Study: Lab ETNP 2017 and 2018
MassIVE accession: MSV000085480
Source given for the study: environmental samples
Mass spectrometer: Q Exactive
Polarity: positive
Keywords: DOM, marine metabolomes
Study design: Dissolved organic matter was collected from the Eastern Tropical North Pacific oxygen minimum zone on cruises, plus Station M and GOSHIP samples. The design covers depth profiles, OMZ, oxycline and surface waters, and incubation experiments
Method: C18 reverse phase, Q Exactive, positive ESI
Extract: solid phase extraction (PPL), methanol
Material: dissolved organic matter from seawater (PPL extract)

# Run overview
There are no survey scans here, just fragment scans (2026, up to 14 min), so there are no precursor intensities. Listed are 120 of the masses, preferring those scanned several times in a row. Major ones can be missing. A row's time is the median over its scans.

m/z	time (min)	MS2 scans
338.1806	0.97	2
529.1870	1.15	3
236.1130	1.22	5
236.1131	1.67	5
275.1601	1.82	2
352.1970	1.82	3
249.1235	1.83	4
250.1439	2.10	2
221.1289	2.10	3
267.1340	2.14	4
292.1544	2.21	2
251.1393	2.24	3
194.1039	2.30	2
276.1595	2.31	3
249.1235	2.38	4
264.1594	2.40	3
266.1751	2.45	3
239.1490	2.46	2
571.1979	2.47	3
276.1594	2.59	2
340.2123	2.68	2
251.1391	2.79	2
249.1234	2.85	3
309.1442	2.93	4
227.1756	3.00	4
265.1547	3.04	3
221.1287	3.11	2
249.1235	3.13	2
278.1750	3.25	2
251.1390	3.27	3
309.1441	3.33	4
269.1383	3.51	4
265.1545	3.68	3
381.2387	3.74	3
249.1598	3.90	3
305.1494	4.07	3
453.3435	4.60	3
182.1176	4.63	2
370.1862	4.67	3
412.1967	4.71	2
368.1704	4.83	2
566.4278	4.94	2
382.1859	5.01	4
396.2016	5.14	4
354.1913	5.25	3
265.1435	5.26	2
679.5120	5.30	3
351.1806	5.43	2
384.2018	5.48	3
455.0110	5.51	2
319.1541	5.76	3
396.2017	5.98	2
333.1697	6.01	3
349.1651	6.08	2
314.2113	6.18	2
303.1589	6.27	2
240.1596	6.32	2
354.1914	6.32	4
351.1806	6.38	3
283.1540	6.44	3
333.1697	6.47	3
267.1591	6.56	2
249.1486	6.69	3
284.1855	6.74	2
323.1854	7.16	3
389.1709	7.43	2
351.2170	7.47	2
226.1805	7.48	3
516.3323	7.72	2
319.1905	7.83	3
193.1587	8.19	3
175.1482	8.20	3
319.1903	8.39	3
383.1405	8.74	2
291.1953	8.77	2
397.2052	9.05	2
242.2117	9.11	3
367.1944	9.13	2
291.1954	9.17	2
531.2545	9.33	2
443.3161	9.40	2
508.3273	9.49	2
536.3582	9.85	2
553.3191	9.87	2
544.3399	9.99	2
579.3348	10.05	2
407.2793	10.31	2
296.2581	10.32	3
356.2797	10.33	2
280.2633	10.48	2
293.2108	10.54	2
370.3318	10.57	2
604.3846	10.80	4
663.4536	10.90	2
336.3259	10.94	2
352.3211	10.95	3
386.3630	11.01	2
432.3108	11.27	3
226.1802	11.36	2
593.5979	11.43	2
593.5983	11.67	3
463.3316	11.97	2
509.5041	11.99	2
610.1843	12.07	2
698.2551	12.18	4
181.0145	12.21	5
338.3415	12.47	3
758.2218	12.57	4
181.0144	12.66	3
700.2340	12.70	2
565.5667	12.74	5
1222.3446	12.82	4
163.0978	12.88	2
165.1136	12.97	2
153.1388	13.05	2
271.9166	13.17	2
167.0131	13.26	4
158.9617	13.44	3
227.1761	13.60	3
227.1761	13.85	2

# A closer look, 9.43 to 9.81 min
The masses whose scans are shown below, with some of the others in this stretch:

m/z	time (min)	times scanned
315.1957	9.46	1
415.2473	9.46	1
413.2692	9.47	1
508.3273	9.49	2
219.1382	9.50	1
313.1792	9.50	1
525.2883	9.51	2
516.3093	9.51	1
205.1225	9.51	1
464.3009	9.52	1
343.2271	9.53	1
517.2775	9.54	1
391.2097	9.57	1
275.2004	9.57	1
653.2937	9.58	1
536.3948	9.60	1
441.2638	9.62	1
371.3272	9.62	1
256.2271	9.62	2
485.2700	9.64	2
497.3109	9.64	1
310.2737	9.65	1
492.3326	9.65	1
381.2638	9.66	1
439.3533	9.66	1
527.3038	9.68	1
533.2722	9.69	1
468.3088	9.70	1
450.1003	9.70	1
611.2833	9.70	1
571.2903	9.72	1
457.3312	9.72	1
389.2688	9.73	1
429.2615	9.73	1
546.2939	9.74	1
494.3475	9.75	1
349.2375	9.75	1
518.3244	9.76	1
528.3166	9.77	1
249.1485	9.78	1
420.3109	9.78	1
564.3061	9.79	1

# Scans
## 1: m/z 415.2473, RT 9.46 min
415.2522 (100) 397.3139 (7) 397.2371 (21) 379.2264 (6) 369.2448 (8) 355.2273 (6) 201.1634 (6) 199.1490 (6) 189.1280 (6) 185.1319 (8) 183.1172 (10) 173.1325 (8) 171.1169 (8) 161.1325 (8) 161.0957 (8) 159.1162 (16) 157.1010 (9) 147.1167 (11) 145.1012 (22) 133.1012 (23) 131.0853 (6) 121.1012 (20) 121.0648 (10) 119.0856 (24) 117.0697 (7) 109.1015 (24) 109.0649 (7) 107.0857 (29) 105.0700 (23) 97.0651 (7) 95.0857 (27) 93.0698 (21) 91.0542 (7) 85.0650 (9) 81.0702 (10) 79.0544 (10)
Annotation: Level 3: related to the [M+H]+ ion of Bufalin, CC12CCC(O)CC1CCC1C2CCC2(C)C(c3ccc(=O)oc3)CCC12O, with +CO (+27.9949 Da). Ion C25H35O5+, neutral C25H34O5. The link is tentative.
Annotated peaks:
  415.2522: C25H35O5+ (precursor)
  397.2371: C25H33O4+ (H2O lost)
  379.2264: C25H31O3+ (2 H2O lost)
  199.1490: C15H19+
  189.1280: C13H17O+
  185.1319: C14H17+
  183.1172: C14H15+
  173.1325: C13H17+
  171.1169: C13H15+
  161.1325: C12H17+
  161.0957: C11H13O+
  159.1162: C12H15+
  157.1010: C12H13+
  147.1167: C11H15+
  131.0853: C10H11+
  121.0648: C8H9O+
  119.0856: C9H11+
  117.0697: C9H9+
  109.1015: C8H13+
  109.0649: C7H9O+
  107.0857: C8H11+
  105.0700: C8H9+
  95.0857: C7H11+
  93.0698: C7H9+
  91.0542: C7H7+
  81.0702: C6H9+
  79.0544: C6H7+

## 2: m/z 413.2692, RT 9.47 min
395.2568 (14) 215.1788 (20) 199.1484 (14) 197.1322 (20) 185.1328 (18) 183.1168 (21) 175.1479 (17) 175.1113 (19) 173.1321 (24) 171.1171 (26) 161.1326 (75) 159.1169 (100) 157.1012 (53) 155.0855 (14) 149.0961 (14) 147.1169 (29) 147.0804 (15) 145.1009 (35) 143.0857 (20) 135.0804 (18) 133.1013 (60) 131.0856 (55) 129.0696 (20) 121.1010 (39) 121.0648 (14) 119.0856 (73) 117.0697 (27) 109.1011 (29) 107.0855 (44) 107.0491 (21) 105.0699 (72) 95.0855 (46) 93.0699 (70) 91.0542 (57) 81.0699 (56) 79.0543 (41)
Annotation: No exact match. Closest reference: Bufalin, CC12CCC(O)CC1CCC1C2CCC2(C)C(c3ccc(=O)oc3)CCC12O ([M+H]+ 387.2530), shifted by +26.0157 (+C2H2). That gives C26H36O4 ([M+H]+). Suggests C2H2 more (two carbons and a double bond). The scaffold is a hypothesis.
Annotated peaks:
  395.2568: C26H35O3+ (H2O lost)
  199.1484: C15H19+
  197.1322: C15H17+
  185.1328: C14H17+
  183.1168: C14H15+
  175.1479: C13H19+
  173.1321: C13H17+
  171.1171: C13H15+
  161.1326: C12H17+
  159.1169: C12H15+
  157.1012: C12H13+
  155.0855: C12H11+
  147.1169: C11H15+
  147.0804: C10H11O+
  143.0857: C11H11+
  131.0856: C10H11+
  129.0696: C10H9+
  121.0648: C8H9O+
  119.0856: C9H11+
  117.0697: C9H9+
  109.1011: C8H13+
  107.0855: C8H11+
  107.0491: C7H7O+
  105.0699: C8H9+
  95.0855: C7H11+
  93.0699: C7H9+
  91.0542: C7H7+
  81.0699: C6H9+
  79.0543: C6H7+

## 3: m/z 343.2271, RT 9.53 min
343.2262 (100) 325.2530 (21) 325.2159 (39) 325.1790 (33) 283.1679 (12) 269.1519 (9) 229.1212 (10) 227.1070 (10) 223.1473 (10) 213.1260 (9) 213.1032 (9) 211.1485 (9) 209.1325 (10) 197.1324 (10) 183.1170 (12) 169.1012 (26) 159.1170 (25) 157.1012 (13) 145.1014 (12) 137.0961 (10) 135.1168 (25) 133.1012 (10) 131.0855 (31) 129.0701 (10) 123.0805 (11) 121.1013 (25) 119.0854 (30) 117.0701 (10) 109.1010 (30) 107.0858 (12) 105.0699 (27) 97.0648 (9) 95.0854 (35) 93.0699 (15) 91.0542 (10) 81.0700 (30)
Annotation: The ion is C22H31O3+. Estimated probability 1.00.
Annotated peaks:
  343.2262: C22H31O3+ (precursor)
  325.2159: C22H29O2+ (H2O lost)
  227.1070: C15H15O2+
  223.1473: C17H19+
  211.1485: C16H19+
  209.1325: C16H17+
  197.1324: C15H17+
  183.1170: C14H15+
  169.1012: C13H13+
  159.1170: C12H15+
  157.1012: C12H13+
  137.0961: C9H13O+
  135.1168: C10H15+
  131.0855: C10H11+
  129.0701: C10H9+
  123.0805: C8H11O+
  119.0854: C9H11+
  117.0701: C9H9+
  109.1010: C8H13+
  107.0858: C8H11+
  105.0699: C8H9+
  97.0648: C6H9O+
  95.0854: C7H11+
  93.0699: C7H9+
  91.0542: C7H7+
  81.0700: C6H9+
Structure candidates for C22H32O4 [M+H-H2O]+, most likely first:
  Iloprost, CC#CCC(C)C(O)C=CC1C(O)CC2CC(=CCCCC(=O)O)CC21 0.45
  something else 0.55

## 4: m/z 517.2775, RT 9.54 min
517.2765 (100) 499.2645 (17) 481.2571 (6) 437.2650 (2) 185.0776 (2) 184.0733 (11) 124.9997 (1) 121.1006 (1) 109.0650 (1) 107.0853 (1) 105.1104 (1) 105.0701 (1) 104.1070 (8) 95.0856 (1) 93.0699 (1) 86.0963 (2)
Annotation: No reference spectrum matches. No confident formula. Losses from the precursor: 2 H2O to 481.2571. Small ions: 104.1070 C5H14NO+, 86.0963 C5H12N+.

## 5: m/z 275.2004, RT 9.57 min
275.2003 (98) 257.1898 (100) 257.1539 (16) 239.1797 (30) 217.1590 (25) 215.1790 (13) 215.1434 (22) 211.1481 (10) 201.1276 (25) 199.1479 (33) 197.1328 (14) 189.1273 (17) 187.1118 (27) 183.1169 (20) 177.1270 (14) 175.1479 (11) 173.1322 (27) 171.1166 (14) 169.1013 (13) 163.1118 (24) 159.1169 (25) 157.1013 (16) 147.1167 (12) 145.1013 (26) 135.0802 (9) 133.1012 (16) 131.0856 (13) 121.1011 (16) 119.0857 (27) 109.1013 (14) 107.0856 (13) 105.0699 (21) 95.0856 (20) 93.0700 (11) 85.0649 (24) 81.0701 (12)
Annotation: Ion C18H27O2+, likely [M+H]+ of C18H26O2; structure open. Estimated probability 0.93.
Annotated peaks:
  275.2003: C18H27O2+ (precursor)
  257.1898: C18H25O+ (H2O lost)
  239.1797: C18H23+ (2 H2O lost)
  217.1590: C15H21O+ (C3H6O lost)
  215.1790: C16H23+ (C2H4O2 lost)
  215.1434: C15H19O+ (C3H8O lost)
  211.1481: C16H19+
  201.1276: C14H17O+ (C4H10O lost)
  199.1479: C15H19+ (C3H8O2 lost)
  197.1328: C15H17+
  189.1273: C13H17O+ (C5H10O lost)
  187.1118: C13H15O+ (C5H12O lost)
  177.1270: C12H17O+ (C6H10O lost)
  175.1479: C13H19+
  173.1322: C13H17+
  171.1166: C13H15+
  163.1118: C11H15O+
  159.1169: C12H15+
  157.1013: C12H13+
  147.1167: C11H15+
  135.0802: C9H11O+
  131.0856: C10H11+
  119.0857: C9H11+
  109.1013: C8H13+
  107.0856: C8H11+
  105.0699: C8H9+
  95.0856: C7H11+
  93.0700: C7H9+
  85.0649: C5H9O+
  81.0701: C6H9+
Structure candidates for C18H26O2 [M+H]+, most likely first:
  Nandrolone, CC12CCC3C4CCC(=O)C=C4CCC3C1CCC2O 0.41
  something else 0.59

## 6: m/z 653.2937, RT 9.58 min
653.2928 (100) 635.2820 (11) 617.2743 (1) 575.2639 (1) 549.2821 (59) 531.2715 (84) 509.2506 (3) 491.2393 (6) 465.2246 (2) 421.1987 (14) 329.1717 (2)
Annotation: Ion C34H46NaO11+, likely [M+Na]+ of C34H46O11; structure open. Estimated probability 0.94.
Annotated peaks:
  653.2928: C34H46NaO11+ (precursor)
  635.2820: C34H44NaO10+ (H2O lost)
  549.2821: C31H42NaO7+
  531.2715: C31H40NaO6+
  491.2393: C28H36NaO6+
  421.1987: C24H30NaO5+

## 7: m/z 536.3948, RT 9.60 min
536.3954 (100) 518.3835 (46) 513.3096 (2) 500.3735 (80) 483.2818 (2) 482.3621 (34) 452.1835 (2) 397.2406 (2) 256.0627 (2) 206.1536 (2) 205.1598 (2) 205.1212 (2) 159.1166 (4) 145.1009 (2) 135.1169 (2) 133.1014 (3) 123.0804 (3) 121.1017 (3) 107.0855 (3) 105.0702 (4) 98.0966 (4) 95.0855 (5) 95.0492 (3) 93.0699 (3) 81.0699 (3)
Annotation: The ion is C31H54NO6+. Estimated probability 0.99.
Annotated peaks:
  536.3954: C31H54NO6+ (precursor)
  518.3835: C31H52NO5+ (H2O lost)
  500.3735: C31H50NO4+ (2 H2O lost)
  482.3621: C31H48NO3+ (3 H2O lost)
  159.1166: C12H15+
  107.0855: C8H11+
  105.0702: C8H9+
  98.0966: C6H12N+
  95.0855: C7H11+
  81.0699: C6H9+

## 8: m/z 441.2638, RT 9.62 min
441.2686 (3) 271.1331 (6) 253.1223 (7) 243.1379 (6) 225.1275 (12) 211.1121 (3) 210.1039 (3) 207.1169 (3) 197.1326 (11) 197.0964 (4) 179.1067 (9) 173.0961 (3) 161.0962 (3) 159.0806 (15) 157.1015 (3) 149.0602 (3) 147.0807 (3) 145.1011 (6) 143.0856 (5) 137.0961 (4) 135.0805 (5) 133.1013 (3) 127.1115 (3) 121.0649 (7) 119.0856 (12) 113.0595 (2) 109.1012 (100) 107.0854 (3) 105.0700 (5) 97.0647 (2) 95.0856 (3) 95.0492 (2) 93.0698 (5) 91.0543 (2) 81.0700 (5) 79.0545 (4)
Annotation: Ion formula probably C27H37O5+. Estimated probability 0.82.
Annotated peaks:
  441.2686: C27H37O5+ (precursor)
  271.1331: C17H19O3+
  253.1223: C17H17O2+
  243.1379: C16H19O2+
  225.1275: C16H17O+
  197.1326: C15H17+
  179.1067: C11H15O2+
  159.0806: C11H11O+
  143.0856: C11H11+
  137.0961: C9H13O+
  135.0805: C9H11O+
  121.0649: C8H9O+
  119.0856: C9H11+
  109.1012: C8H13+
  105.0700: C8H9+
  93.0698: C7H9+
  81.0700: C6H9+
  79.0545: C6H7+

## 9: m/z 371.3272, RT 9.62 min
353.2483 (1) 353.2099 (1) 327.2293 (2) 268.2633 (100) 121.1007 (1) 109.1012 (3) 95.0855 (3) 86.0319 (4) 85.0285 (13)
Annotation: The ion is C21H43N2O3+. Estimated probability 1.00.
Annotated peaks:
  268.2633: C17H34NO+
  85.0285: C4H5O2+

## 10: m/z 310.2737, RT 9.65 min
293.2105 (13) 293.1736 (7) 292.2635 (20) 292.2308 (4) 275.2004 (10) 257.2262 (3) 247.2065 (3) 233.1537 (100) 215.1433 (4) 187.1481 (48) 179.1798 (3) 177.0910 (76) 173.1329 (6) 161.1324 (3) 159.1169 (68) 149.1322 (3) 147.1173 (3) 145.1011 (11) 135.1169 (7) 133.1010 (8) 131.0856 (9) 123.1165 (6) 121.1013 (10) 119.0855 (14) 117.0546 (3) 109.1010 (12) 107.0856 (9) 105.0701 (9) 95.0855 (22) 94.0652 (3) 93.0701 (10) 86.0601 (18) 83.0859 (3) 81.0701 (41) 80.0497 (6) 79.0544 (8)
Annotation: The ion is C19H36NO2+. Much of the strong signal is not assigned to this ion.

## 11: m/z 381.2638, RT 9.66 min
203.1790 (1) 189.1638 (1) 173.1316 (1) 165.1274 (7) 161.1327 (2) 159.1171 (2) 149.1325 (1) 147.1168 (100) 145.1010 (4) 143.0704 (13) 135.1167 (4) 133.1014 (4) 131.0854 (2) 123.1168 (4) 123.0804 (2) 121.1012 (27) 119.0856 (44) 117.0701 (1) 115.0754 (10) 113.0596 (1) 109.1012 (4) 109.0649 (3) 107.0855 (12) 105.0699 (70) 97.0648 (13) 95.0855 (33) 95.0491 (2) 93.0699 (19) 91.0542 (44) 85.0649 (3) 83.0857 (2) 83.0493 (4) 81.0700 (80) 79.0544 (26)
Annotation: Ion C22H37O5+, likely [M+H]+ of C22H36O5; structure open. Estimated probability 0.78.
Annotated peaks:
  165.1274: C11H17O+
  147.1168: C11H15+
  143.0704: C7H11O3+
  123.1168: C9H15+
  119.0856: C9H11+
  115.0754: C6H11O2+
  109.1012: C8H13+
  107.0855: C8H11+
  105.0699: C8H9+
  97.0648: C6H9O+
  95.0855: C7H11+
  93.0699: C7H9+
  91.0542: C7H7+
  81.0700: C6H9+
  79.0544: C6H7+

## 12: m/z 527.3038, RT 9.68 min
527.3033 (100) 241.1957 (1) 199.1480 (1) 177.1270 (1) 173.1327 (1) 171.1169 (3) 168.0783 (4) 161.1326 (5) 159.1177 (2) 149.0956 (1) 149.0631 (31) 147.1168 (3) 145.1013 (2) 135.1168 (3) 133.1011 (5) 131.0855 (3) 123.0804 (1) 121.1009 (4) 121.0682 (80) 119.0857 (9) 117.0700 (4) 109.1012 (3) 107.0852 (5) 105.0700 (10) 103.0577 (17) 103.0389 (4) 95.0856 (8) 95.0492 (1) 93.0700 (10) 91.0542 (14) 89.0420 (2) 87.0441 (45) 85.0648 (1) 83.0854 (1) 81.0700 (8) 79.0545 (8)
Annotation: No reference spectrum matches. Ranked ion formulas (unconfirmed): C28H47O7S+, score 0.84. Top candidate: [M+H]+ of C28H46O7S. Under C28H47O7S+: assigned ions: 161.1326 C12H17+, 149.0631 C6H13O2S+, 121.0682 C5H13OS+, 119.0857 C9H11+, 117.0700 C9H9+, 107.0852 C8H11+, 105.0700 C8H9+, 103.0577 C5H11S+, 103.0389 C4H7O3+, 95.0856 C7H11+, 93.0700 C7H9+, 91.0542 C7H7+, 87.0441 C4H7O2+, 81.0700 C6H9+, 79.0545 C6H7+.

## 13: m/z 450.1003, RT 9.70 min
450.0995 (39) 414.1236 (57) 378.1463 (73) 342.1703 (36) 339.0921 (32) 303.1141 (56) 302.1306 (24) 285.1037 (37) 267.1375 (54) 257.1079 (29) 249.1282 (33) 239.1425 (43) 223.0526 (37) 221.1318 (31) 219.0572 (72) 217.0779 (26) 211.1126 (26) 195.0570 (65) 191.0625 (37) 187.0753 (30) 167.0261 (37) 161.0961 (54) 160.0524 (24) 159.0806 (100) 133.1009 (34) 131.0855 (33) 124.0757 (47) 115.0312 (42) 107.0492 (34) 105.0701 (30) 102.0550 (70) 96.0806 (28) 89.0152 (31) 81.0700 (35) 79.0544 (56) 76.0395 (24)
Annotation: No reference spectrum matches. No confident formula. Losses from the precursor: HCl to 414.1236. Small ions: 131.0855 C10H11+, 124.0757 C7H10NO+, 107.0492 C7H7O+, 105.0701 C8H9+, 102.0550 C4H8NO2+, 96.0806 C6H10N+, 81.0700 C6H9+, 79.0544 C6H7+, 76.0395 C2H6NO2+.

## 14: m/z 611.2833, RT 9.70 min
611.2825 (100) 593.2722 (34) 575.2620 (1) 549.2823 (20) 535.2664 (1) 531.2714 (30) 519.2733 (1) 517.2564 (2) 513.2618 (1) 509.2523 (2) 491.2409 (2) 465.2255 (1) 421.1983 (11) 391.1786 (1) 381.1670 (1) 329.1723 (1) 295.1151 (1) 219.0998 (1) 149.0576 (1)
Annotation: Ion C32H44NaO10+, likely [M+Na]+ of C32H44O10; structure open. Estimated probability 0.99. Likely class: Macrolides and analogues.
Annotated peaks:
  611.2825: C32H44NaO10+ (precursor)
  593.2722: C32H42NaO9+ (H2O lost)
  549.2823: C31H42NaO7+ (CH2O3 lost)
  531.2714: C31H40NaO6+ (CH4O4 lost)
  517.2564: C30H38NaO6+ (C2H6O4 lost)
  491.2409: C28H36NaO6+
  421.1983: C24H30NaO5+
  329.1723: C18H26NaO4+

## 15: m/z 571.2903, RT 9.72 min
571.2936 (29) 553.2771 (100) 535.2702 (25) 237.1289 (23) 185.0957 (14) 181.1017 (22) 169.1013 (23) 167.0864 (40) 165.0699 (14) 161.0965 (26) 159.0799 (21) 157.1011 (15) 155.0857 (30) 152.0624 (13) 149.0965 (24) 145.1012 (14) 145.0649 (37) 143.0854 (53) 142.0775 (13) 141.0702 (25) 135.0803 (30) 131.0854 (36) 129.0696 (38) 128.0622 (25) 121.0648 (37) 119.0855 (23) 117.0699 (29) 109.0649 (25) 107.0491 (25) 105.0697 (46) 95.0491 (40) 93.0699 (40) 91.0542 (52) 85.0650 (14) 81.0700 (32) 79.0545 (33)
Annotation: The ion is C32H43O9+. Estimated probability 0.96.
Annotated peaks:
  571.2936: C32H43O9+ (precursor)
  535.2702: C32H39O7+ (2 H2O lost)
  185.0957: C13H13O+
  181.1017: C14H13+
  169.1013: C13H13+
  167.0864: C13H11+
  165.0699: C13H9+
  161.0965: C11H13O+
  159.0799: C11H11O+
  157.1011: C12H13+
  155.0857: C12H11+
  152.0624: C12H8+•
  149.0965: C10H13O+
  145.0649: C10H9O+
  143.0854: C11H11+
  142.0775: C11H10+•
  141.0702: C11H9+
  135.0803: C9H11O+
  131.0854: C10H11+
  129.0696: C10H9+
  128.0622: C10H8+•
  121.0648: C8H9O+
  119.0855: C9H11+
  117.0699: C9H9+
  109.0649: C7H9O+
  107.0491: C7H7O+
  105.0697: C8H9+
  95.0491: C6H7O+
  93.0699: C7H9+
  91.0542: C7H7+
  85.0650: C5H9O+
  81.0700: C6H9+
  79.0545: C6H7+

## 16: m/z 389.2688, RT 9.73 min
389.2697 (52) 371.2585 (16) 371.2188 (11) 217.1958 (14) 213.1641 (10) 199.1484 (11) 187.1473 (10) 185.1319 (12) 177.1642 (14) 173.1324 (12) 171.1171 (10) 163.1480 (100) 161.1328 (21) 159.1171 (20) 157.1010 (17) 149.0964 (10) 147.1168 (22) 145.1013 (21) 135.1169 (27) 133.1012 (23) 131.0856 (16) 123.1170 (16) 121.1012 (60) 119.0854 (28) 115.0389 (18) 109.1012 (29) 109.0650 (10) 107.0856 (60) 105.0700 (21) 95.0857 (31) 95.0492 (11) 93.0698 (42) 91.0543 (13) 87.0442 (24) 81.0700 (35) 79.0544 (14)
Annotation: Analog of Bufalin (CC12CCC(O)CC1CCC1C2CCC2(C)C(c3ccc(=O)oc3)CCC12O); mass difference +2.0157, +H2. So [M+H]+ of C24H36O4. Most simply two more hydrogens (a reduced form), position undetermined. The link is tentative.
Annotated peaks:
  389.2697: C24H37O4+ (precursor)
  371.2585: C24H35O3+ (H2O lost)
  199.1484: C15H19+
  187.1473: C14H19+
  185.1319: C14H17+
  177.1642: C13H21+
  173.1324: C13H17+
  171.1171: C13H15+
  163.1480: C12H19+
  161.1328: C12H17+
  159.1171: C12H15+
  157.1010: C12H13+
  149.0964: C10H13O+
  147.1168: C11H15+
  135.1169: C10H15+
  131.0856: C10H11+
  123.1170: C9H15+
  119.0854: C9H11+
  109.1012: C8H13+
  109.0650: C7H9O+
  107.0856: C8H11+
  105.0700: C8H9+
  95.0857: C7H11+
  93.0698: C7H9+
  91.0543: C7H7+
  81.0700: C6H9+
  79.0544: C6H7+

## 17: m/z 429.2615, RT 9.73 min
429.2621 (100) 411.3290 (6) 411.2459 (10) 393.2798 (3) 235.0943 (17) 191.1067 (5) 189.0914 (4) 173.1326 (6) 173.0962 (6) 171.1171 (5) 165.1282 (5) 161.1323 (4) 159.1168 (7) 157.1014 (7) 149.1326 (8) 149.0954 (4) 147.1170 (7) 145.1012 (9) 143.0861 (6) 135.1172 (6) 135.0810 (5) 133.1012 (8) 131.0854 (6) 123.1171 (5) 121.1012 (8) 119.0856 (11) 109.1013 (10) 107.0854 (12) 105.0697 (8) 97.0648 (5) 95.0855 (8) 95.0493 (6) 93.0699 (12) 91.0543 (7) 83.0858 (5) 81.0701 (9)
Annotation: Ion formula probably C24H38NaO5+. Estimated probability 0.81.
Annotated peaks:
  429.2621: C24H38NaO5+ (precursor)
  235.0943: C11H16NaO4+
  191.1067: C12H15O2+
  189.0914: C12H13O2+
  173.1326: C13H17+
  173.0962: C12H13O+
  171.1171: C13H15+
  165.1282: C11H17O+
  161.1323: C12H17+
  159.1168: C12H15+
  157.1014: C12H13+
  149.1326: C11H17+
  149.0954: C10H13O+
  147.1170: C11H15+
  143.0861: C11H11+
  135.1172: C10H15+
  135.0810: C9H11O+
  131.0854: C10H11+
  123.1171: C9H15+
  119.0856: C9H11+
  109.1013: C8H13+
  107.0854: C8H11+
  105.0697: C8H9+
  97.0648: C6H9O+
  95.0855: C7H11+
  95.0493: C6H7O+
  93.0699: C7H9+
  91.0543: C7H7+
  83.0858: C6H11+
  81.0701: C6H9+

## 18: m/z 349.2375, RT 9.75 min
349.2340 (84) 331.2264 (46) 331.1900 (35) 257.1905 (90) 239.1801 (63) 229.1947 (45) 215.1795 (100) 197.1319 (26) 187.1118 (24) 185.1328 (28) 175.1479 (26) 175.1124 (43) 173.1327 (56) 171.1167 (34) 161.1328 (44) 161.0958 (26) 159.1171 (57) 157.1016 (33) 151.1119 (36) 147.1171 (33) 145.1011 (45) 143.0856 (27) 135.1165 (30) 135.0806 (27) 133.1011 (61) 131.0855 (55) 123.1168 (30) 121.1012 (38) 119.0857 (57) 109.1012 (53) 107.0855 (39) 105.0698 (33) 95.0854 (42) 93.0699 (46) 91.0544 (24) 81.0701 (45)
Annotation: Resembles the [M+H]+ spectrum of 4-hydroxy-6-[2-(2-methyl-1,2,4a,5,6,7,8,8a-octahydronaphthalen-1-yl)ethyl]oxan-2-one (CC1C=CC2CCCCC2C1CCC1CC(O)CC(=O)O1, m/z 293.2111); the precursor differs by +C3H4O. That gives C21H32O4 ([M+H]+). The scaffold is a hypothesis.
Annotated peaks:
  349.2340: C21H33O4+ (precursor)
  331.2264: C21H31O3+ (H2O lost)
  257.1905: C18H25O+ (C3H8O3 lost)
  239.1801: C18H23+
  215.1795: C16H23+
  187.1118: C13H15O+
  175.1479: C13H19+
  175.1124: C12H15O+
  173.1327: C13H17+
  171.1167: C13H15+
  161.1328: C12H17+
  161.0958: C11H13O+
  159.1171: C12H15+
  157.1016: C12H13+
  151.1119: C10H15O+
  147.1171: C11H15+
  135.1165: C10H15+
  135.0806: C9H11O+
  131.0855: C10H11+
  119.0857: C9H11+
  109.1012: C8H13+
  107.0855: C8H11+
  105.0698: C8H9+
  95.0854: C7H11+
  93.0699: C7H9+
  91.0544: C7H7+
  81.0701: C6H9+

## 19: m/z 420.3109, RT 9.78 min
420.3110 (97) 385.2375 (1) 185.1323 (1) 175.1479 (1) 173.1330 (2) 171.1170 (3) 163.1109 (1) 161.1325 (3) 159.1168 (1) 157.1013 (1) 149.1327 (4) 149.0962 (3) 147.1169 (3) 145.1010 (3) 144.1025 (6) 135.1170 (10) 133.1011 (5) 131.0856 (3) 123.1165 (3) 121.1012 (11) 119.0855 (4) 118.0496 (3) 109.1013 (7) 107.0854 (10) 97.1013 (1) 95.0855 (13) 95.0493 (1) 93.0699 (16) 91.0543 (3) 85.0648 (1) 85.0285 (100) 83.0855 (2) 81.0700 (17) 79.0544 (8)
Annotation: The ion is C25H42NO4+. Estimated probability 1.00. Likely class: Fatty Acyls.
Annotated peaks:
  420.3110: C25H42NO4+ (precursor)
  149.1327: C11H17+
  144.1025: C7H14NO2+
  135.1170: C10H15+
  109.1013: C8H13+
  107.0854: C8H11+
  95.0855: C7H11+
  93.0699: C7H9+
  85.0285: C4H5O2+
  81.0700: C6H9+
  79.0544: C6H7+

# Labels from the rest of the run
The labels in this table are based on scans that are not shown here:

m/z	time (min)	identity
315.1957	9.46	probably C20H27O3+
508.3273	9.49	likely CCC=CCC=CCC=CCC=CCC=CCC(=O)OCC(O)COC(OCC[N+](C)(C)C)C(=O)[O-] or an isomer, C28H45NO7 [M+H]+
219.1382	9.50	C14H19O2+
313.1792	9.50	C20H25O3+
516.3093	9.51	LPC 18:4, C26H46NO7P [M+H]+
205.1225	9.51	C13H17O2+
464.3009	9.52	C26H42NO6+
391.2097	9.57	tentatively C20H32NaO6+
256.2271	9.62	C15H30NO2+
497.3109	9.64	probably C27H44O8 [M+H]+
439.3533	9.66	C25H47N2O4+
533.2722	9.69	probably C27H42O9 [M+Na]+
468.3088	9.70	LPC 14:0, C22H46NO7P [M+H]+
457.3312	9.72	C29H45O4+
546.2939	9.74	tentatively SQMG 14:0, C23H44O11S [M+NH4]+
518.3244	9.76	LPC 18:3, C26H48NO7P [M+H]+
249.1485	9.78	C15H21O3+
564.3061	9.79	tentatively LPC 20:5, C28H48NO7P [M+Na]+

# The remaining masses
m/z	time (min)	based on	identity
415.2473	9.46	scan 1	probably C25H34O5 [M+H]+
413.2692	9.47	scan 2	probably C26H36O4 [M+H]+
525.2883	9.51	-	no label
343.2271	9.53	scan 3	C22H31O3+
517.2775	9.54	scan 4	no label
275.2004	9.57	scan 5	probably C18H26O2 [M+H]+
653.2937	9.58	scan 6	probably C34H46O11 [M+Na]+
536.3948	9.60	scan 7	C31H54NO6+
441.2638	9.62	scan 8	tentatively C27H37O5+
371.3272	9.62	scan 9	C21H43N2O3+
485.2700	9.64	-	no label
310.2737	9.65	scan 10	probably C19H36NO2+ (the spectrum may be mixed)
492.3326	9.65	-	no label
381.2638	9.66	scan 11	probably C22H36O5 [M+H]+
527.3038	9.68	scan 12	no label
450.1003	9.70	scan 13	no label
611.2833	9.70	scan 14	probably C32H44O10 [M+Na]+
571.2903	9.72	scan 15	C32H43O9+
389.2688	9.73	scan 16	probably C24H36O4 [M+H]+
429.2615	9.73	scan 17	tentatively C24H38NaO5+
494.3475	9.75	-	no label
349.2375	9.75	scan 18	probably C21H32O4 [M+H]+
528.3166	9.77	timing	probably [M+NH4]+ of the molecule that gives 533.2722 (C27H42O9)
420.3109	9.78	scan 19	C25H42NO4+

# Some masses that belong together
- At 9.69 min, 2 masses probably come from one molecule, C27H42O9: 533.2722 [M+Na]+ and 528.3166 [M+NH4]+.